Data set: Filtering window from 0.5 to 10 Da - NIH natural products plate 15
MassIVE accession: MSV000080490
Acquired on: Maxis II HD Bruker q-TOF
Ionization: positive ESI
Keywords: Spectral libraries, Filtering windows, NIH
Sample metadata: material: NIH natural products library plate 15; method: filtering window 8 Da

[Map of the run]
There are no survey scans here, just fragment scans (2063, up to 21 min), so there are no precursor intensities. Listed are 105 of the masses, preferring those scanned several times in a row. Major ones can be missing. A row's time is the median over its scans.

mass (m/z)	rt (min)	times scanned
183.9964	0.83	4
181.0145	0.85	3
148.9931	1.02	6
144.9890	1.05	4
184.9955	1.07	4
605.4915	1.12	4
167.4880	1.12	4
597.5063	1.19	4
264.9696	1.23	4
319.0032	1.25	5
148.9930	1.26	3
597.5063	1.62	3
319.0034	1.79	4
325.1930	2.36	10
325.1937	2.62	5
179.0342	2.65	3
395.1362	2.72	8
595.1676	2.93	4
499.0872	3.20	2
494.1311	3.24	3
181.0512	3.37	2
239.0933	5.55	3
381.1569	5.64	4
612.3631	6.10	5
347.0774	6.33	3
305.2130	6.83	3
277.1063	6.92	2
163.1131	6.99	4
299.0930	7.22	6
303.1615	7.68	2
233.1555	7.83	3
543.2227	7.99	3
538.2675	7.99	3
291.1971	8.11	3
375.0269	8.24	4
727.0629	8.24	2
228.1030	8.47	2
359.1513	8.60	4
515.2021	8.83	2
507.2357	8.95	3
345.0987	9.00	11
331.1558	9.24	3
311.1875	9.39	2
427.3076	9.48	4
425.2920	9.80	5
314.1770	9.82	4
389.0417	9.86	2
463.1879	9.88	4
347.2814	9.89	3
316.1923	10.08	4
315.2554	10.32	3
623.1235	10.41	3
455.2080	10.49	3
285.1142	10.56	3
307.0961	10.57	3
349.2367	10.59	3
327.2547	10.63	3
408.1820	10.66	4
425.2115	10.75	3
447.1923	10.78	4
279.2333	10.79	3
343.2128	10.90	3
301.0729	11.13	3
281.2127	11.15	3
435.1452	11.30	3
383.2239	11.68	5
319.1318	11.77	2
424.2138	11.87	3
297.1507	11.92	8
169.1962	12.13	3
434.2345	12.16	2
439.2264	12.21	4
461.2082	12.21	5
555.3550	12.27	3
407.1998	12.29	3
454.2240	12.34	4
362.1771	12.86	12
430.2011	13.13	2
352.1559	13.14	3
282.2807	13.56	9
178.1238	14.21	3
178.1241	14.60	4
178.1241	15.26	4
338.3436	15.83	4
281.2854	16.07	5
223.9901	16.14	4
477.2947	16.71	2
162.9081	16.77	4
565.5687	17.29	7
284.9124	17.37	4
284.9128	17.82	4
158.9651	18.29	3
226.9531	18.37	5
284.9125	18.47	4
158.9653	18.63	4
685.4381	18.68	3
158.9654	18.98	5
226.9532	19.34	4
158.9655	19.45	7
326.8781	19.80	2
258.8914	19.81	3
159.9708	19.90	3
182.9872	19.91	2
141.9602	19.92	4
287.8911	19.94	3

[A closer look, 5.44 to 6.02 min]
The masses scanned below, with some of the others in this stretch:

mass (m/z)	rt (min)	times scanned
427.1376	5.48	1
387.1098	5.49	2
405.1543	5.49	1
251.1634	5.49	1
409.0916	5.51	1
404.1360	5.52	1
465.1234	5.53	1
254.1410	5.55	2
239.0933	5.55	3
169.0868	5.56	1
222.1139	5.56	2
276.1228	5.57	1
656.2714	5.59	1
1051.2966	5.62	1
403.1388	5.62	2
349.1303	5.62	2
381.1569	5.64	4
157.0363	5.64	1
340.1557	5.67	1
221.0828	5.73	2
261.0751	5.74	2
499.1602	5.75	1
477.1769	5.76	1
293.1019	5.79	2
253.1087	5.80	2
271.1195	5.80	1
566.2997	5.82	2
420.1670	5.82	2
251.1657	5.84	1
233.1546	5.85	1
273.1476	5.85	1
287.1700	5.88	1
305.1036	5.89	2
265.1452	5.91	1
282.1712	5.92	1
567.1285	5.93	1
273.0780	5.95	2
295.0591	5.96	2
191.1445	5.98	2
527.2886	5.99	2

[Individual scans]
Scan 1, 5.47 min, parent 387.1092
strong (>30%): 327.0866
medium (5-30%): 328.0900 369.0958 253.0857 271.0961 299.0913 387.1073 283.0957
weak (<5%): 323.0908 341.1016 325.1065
Level 3: C20H18O8 | [M+H]+ | 2-[3-[3-hydroxy-4-(4-hydroxyphenyl)-2,5-dimethoxyphenyl]-5-oxo-2H-furan-2-yl]acetic acid or isomer | COc1cc(C2=CC(=O)OC2CC(=O)O)c(OC)c(O)c1-c1ccc(O)cc1. (Benzenoids > Benzene and substituted derivatives).
Peak formulas, by exact mass:
253.0857 C16H13O3+ (loss of C4H6O5)
271.0961 C16H15O4+ (loss of C4H4O4)
283.0957 C17H15O4+ (loss of C3H4O4)
299.0913 C17H15O5+ (loss of C3H4O3)
323.0908 C19H15O5+ (loss of CH2O2 + H2O)
325.1065 C19H17O5+ (loss of CH2O3)
327.0866 C18H15O6+ (loss of C2H4O2)
341.1016 C19H17O6+ (loss of CH2O2)
369.0958 C20H17O7+ (loss of H2O)
387.1073 C20H19O8+ precursor

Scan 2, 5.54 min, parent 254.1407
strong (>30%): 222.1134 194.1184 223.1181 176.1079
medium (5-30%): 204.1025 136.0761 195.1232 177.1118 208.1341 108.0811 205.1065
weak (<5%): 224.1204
C13H20NO4+; most likely C13H19NO4 as [M+H]+. No structure assigned.
Peak formulas, by exact mass:
108.0811 C7H10N+ (loss of C6H10O4)
136.0761 C8H10NO+ (loss of C5H10O3)
176.1079 C11H14NO+ (loss of C2H6O3)
194.1184 C11H16NO2+ (loss of C2H4O2)
204.1025 C12H14NO2+
208.1341 C12H18NO2+ (loss of CH2O2)
222.1134 C12H16NO3+ (loss of CH4O)

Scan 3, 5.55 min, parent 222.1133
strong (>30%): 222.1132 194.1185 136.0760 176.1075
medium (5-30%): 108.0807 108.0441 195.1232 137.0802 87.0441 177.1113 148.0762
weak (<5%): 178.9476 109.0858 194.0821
Composition C12H16NO3+; not identified further.
Peak formulas, by exact mass:
87.0441 C4H7O2+ (loss of C8H9NO)
108.0441 C6H6NO+ (loss of C6H10O2)
108.0807 C7H10N+ (loss of C5H6O3)
136.0760 C8H10NO+ (loss of C4H6O2)
148.0762 C9H10NO+ (loss of C3H6O2)
176.1075 C11H14NO+ (loss of CH2O2)
194.0821 C10H12NO3+ (loss of C2H4)
194.1185 C11H16NO2+ (loss of CO)
222.1132 C12H16NO3+ precursor

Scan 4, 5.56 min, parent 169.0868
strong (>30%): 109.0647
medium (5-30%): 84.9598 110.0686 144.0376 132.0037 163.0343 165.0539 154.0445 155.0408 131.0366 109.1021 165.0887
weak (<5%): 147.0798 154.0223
Composition C9H13O3+; not identified further.
Peak formulas, by exact mass:
109.0647 C7H9O+ (loss of C2H4O2)

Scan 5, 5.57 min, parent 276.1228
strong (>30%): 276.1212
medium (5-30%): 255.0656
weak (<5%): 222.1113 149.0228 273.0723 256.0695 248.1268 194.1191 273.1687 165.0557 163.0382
Comes out with scan 2, and together they fit one molecule, C13H19NO4, as [M+H]+ there and [M+Na]+ here. That would make the ion C13H19NNaO4+.

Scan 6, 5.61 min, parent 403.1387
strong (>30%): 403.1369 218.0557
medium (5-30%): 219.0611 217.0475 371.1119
Composition C19H24NaO8+; not identified further. Class: Benzene and substituted derivatives.
Peak formulas, by exact mass:
217.0475 C10H10NaO4+ (loss of C9H14O4)
218.0557 C10H11NaO4+•
371.1119 C18H20NaO7+ (loss of CH4O)
403.1369 C19H24NaO8+ precursor

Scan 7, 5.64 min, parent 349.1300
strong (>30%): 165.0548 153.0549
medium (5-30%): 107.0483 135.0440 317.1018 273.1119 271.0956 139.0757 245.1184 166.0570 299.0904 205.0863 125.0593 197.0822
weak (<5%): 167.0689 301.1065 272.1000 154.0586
C18H21O7+; most likely C18H20O7 as [M+H]+. No structure assigned.
Possible structures (probability):
COC1(C)C(O)C(=O)C(C)=C2Oc3c(C)c(O)cc(C)c3C(=O)OC21 as [M+H]+: 6%
Roseopurpurin A, COC1(C)C(O)C(O)=C(C)C(=O)C1Oc1c(C)c(O)cc(C)c1C(=O)O as [M+H-H2O]+: 5%
Roseopurpurin C, COC1(C)C(O)C(=O)C(C)=C2OC(=O)c3c(C)cc(O)c(C)c3OC21 as [M+H]+: 5%
none of these: 84%
Peak formulas, by exact mass:
125.0593 C7H9O2+
135.0440 C8H7O2+
139.0757 C8H11O2+
153.0549 C8H9O3+ (loss of C10H12O4)
165.0548 C9H9O3+ (loss of C9H12O4)
197.0822 C10H13O4+ (loss of C8H8O3)
205.0863 C12H13O3+ (loss of C6H8O4)
245.1184 C15H17O3+ (loss of C3H4O4)
271.0956 C16H15O4+ (loss of C2H6O3)
273.1119 C16H17O4+ (loss of C2H4O3)
299.0904 C17H15O5+
301.1065 C17H17O5+ (loss of CH4O2)
317.1018 C17H17O6+ (loss of CH4O)

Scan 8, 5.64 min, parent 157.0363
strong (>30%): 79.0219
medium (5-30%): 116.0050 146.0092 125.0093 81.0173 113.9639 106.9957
Composition C4H13O2S2+; not identified further.
Peak formulas, by exact mass:
79.0219 C2H7OS+ (loss of C2H6OS)
125.0093 C3H9OS2+ (loss of CH4O)

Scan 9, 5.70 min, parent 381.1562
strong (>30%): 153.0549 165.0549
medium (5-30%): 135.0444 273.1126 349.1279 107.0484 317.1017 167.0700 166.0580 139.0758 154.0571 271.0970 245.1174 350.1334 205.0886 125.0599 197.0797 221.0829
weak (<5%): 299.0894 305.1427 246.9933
[M+H]+, C19H24O8, COC(=O)c1c(C)cc(OC2=C(C)C(=O)C(O)C(C)(OC)C2O)c(C)c1O, methyl 4-(4,6-dihydroxy-5-methoxy-2,5-dimethyl-3-oxocyclohexen-1-yl)oxy-2-hydroxy-3,6-dimethylbenzoate [level 2] Ambiguous: methyl 2-(4,5-dihydroxy-6-methoxy-3,6-dimethyl-2-oxocyclohex-3-en-1-yl)oxy-4-hydroxy-3,6-dimethylbenzoate (COC(=O)c1c(C)cc(O)c(C)c1OC1C(=O)C(C)=C(O)C(O)C1(C)OC) fits too. Compound class: Benzene and substituted derivatives.
Peak formulas, by exact mass:
107.0484 C7H7O+
125.0599 C7H9O2+
135.0444 C8H7O2+
139.0758 C8H11O2+
153.0549 C8H9O3+
165.0549 C9H9O3+
167.0700 C9H11O3+
245.1174 C15H17O3+ (loss of C4H8O5)
271.0970 C16H15O4+
273.1126 C16H17O4+ (loss of C3H8O4)
317.1017 C17H17O6+
349.1279 C18H21O7+ (loss of CH4O)

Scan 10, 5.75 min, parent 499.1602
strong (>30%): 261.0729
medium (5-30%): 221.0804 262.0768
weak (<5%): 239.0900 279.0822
Composition C24H28NaO10+; not identified further.
Peak formulas, by exact mass:
221.0804 C12H13O4+
239.0900 C10H16NaO5+
261.0729 C12H14NaO5+
279.0822 C21H11O+

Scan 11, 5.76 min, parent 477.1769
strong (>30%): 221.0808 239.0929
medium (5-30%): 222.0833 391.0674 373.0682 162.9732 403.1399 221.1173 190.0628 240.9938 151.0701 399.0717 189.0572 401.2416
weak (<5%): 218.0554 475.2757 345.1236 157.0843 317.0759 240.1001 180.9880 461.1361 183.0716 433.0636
Composition C24H29O10+; not identified further.
Peak formulas, by exact mass:
221.0808 C12H13O4+
221.1173 C13H17O3+
239.0929 C12H15O5+
391.0674 C18H15O10+ (loss of C6H14)
403.1399 C21H23O8+ (loss of C3H6O2)

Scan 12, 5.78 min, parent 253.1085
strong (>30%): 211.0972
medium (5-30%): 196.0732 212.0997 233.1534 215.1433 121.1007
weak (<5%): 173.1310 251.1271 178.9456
Composition C13H17O5+; not identified further.
Possible structures for C13H18O6 [M+H-H2O]+ (probability):
COc1cc(CCC(=O)O)c(OC)c(OC)c1OC (in silico): 8%
COc1cc(OC)c(OC)c(CCC(=O)O)c1OC (in silico): 4%
COc1cc(OC)c(OC)c(OC)c1CCC(=O)O (in silico): 3%
none of these: 85%
Peak formulas, by exact mass:
121.1007 C9H13+ (loss of C4H4O5)
196.0732 C10H12O4+•
211.0972 C11H15O4+ (loss of C2H2O)

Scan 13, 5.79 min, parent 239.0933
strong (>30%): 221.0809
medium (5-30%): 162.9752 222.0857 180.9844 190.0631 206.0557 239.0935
C12H15O5+; most likely C12H14O5 as [M+H]+. No structure assigned.
Possible structures for C12H14O5 [M+H]+ (probability):
3,4,5-Trimethoxycinnamic acid, COc1cc(C=CC(=O)O)cc(OC)c1OC: 28%
2, 3, 4-Trimethoxycinnamate, COc1ccc(C=CC(=O)O)c(OC)c1OC: 6%
COc1cc2c(c(O)c1OC)C(=O)OC(C)C2: 3%
none of these: 63%
Peak formulas, by exact mass:
221.0809 C12H13O4+ (loss of H2O)
239.0935 C12H15O5+ precursor

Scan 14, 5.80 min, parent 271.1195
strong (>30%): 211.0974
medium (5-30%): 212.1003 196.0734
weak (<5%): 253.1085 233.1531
C13H19O6+; most likely C13H18O6 as [M+H]+. No structure assigned. Class: Phenylpropanoic acids.
Possible structures for C13H18O6 [M+H]+ (probability):
COc1cc(CCC(=O)O)c(OC)c(OC)c1OC (in silico): 14%
none of these: 86%
Peak formulas, by exact mass:
211.0974 C11H15O4+ (loss of C2H4O2)
253.1085 C13H17O5+ (loss of H2O)

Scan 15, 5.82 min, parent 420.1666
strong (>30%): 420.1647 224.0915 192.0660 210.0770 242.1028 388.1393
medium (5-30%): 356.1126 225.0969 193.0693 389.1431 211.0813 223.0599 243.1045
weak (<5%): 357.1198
C21H26NO8+; most likely C21H25NO8 as [M+H]+. No structure assigned. Class: Benzene and substituted derivatives.
Possible structures for C21H25NO8 [M+H]+ (probability):
COC(=O)C1=C(C)N=C(C)C(C(=O)OC)C1c1cc(C(=O)OC)c(OC)cc1OC: 11%
none of these: 89%
Peak formulas, by exact mass:
192.0660 C10H10NO3+
210.0770 C10H12NO4+
223.0599 C11H11O5+ (loss of C10H15NO3)
224.0915 C11H14NO4+ (loss of C10H12O4)
242.1028 C11H16NO5+ (loss of C10H10O3)
356.1126 C19H18NO6+
388.1393 C20H22NO7+ (loss of CH4O)
420.1647 C21H26NO8+ precursor

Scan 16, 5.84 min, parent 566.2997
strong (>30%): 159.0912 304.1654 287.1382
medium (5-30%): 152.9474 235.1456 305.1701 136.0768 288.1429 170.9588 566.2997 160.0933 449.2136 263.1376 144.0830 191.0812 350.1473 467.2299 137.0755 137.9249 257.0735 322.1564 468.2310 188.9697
C30H40N5O6+; most likely C30H39N5O6 as [M+H]+. No structure assigned. Class: Polypeptides.
Possible structures for C30H39N5O6 [M+H]+ (probability):
CC(C)C(N)C(=O)NC(Cc1ccc(O)cc1)C(=O)NC(Cc1c[nH]c2ccccc12)C(=O)NC(C(=O)O)C(C)C (in silico): 19%
none of these: 81%
Peak formulas, by exact mass:
136.0768 C8H10NO+
159.0912 C10H11N2+
191.0812 C10H11N2O2+
235.1456 C13H19N2O2+
304.1654 C16H22N3O3+
322.1564 C19H20N3O2+
350.1473 C15H20N5O5+
449.2136 C29H27N3O2+•
467.2299 C25H31N4O5+ (loss of C5H9NO)
468.2310 C29H30N3O3+
566.2997 C30H40N5O6+ precursor

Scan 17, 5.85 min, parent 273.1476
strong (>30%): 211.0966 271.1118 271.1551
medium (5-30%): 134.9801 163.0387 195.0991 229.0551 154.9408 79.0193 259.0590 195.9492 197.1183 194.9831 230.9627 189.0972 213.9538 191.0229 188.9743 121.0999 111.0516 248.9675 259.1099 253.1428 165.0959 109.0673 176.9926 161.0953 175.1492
Composition C15H22NaO3+; not identified further. This ion alone may not settle the call. Much of the strong signal is not assigned to this ion.

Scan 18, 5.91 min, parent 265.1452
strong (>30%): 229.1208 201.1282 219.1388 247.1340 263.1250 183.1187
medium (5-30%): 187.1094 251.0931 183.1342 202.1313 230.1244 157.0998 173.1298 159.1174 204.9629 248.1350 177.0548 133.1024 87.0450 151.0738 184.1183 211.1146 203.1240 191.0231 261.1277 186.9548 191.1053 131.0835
Composition C15H21O4+; not identified further.

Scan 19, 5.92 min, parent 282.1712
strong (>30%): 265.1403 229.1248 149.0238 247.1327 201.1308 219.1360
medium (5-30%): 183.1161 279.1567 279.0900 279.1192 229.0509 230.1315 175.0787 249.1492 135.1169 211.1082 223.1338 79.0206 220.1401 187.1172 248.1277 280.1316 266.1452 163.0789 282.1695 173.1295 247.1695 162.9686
Composition C15H24NO4+; not identified further. Much of the strong signal is not assigned to this ion.

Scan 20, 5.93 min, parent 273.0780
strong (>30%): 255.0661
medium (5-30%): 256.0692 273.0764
C15H13O5+; most likely C15H12O5 as [M+H]+. No structure assigned.
Possible structures for C15H12O5 [M+H]+ (probability):
Toralactone, COc1cc(O)c2c(O)c3c(=O)oc(C)cc3cc2c1: 9%
CC1=Cc2cc3c(c(O)c2C(C)O1)C(=O)C=C(O)C3=O: 4%
alternariol monomethyl ether, COc1cc(O)c2c(=O)oc3cc(O)cc(C)c3c2c1: 3%
none of these: 84%
Peak formulas, by exact mass:
255.0661 C15H11O4+ (loss of H2O)
273.0764 C15H13O5+ precursor

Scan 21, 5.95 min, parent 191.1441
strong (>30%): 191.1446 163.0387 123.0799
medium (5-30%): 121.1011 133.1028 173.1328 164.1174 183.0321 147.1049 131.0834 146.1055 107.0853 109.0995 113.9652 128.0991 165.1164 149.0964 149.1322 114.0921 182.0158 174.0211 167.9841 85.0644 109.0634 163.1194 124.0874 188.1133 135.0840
Composition C13H19O+; not identified further.

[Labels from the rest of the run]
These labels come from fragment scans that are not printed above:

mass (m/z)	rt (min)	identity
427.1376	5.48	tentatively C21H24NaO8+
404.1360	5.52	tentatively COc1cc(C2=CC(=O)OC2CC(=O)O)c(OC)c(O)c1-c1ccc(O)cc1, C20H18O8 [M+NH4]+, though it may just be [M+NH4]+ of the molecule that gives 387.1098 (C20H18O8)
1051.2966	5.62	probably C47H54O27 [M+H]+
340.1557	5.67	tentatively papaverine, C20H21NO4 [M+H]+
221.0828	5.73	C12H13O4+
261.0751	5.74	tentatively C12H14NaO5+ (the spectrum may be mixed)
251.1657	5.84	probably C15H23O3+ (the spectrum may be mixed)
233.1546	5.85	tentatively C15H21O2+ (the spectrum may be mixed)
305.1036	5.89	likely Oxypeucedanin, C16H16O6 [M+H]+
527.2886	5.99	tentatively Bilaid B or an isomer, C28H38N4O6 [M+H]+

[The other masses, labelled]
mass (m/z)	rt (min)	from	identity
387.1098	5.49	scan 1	tentatively 2-[3-[3-hydroxy-4-(4-hydroxyphenyl)-2,5-dimethoxyphenyl]-5-oxo-2H-furan-2-yl]acetic acid or an isomer, C20H18O8 [M+H]+
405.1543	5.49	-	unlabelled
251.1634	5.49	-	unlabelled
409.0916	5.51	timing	probably [M+Na]+ of the molecule that gives 387.1098 (C20H18O8)
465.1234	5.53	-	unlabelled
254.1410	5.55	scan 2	probably C13H19NO4 [M+H]+
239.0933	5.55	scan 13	probably C12H14O5 [M+H]+
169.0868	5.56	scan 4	C9H13O3+
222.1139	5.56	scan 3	C12H16NO3+
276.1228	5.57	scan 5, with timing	probably [M+Na]+ of the molecule that gives 254.1410 (C13H19NO4)
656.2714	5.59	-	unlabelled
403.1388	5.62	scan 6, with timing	probably [M+Na]+ of the molecule that gives 381.1569 (C19H24O8)
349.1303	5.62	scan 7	probably C18H20O7 [M+H]+
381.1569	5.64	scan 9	putatively methyl 4-(4,6-dihydroxy-5-methoxy-2,5-dimethyl-3-oxocyclohexen-1-yl)oxy-2-hydroxy-3,6-dimethylbenzoate or an isomer, C19H24O8 [M+H]+
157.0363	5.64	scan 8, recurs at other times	C4H13O2S2+ (perhaps background, or a peak's tail)
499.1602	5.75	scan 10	C24H28NaO10+
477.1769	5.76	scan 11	C24H29O10+
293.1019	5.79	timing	probably [M+Na]+ of the molecule that gives 271.1195 (C13H18O6)
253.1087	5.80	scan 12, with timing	probably [M+H-H2O]+ of the molecule that gives 271.1195 (C13H18O6)
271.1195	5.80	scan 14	probably C13H18O6 [M+H]+
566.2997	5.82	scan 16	probably C30H39N5O6 [M+H]+
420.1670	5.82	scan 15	probably C21H25NO8 [M+H]+
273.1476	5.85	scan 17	probably C15H22NaO3+ (the spectrum may be mixed)
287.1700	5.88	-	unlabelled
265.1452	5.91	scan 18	probably C15H21O4+
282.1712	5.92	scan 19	probably C15H24NO4+ (the spectrum may be mixed)
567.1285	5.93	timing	probably [2M+Na]+ of the molecule that gives 273.0780 (C15H12O5)
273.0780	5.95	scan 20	probably C15H12O5 [M+H]+
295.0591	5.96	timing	probably [M+Na]+ of the molecule that gives 273.0780 (C15H12O5)
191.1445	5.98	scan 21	probably C13H19O+

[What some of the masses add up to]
- At 5.49 min, 2 masses probably come from one molecule, tentatively 2-[3-[3-hydroxy-4-(4-hydroxyphenyl)-2,5-dimethoxyphenyl]-5-oxo-2H-furan-2-yl]acetic acid or an isomer (C20H18O8): 387.1098 [M+H]+ and 409.0916 [M+Na]+.
- At 5.55 min, 2 masses probably come from one molecule, C13H19NO4: 254.1410 [M+H]+ and 276.1228 [M+Na]+.
- At 5.64 min, 2 masses probably come from one molecule, putatively methyl 4-(4,6-dihydroxy-5-methoxy-2,5-dimethyl-3-oxocyclohexen-1-yl)oxy-2-hydroxy-3,6-dimethylbenzoate or an isomer (C19H24O8): 381.1569 [M+H]+ and 403.1388 [M+Na]+.
- At 5.80 min, 3 masses probably come from one molecule, C13H18O6: 271.1195 [M+H]+, 293.1019 [M+Na]+ and 253.1087 [M+H-H2O]+.
- At 5.95 min, 3 masses probably come from one molecule, C15H12O5: 273.0780 [M+H]+, 295.0591 [M+Na]+ and 567.1285 [2M+Na]+.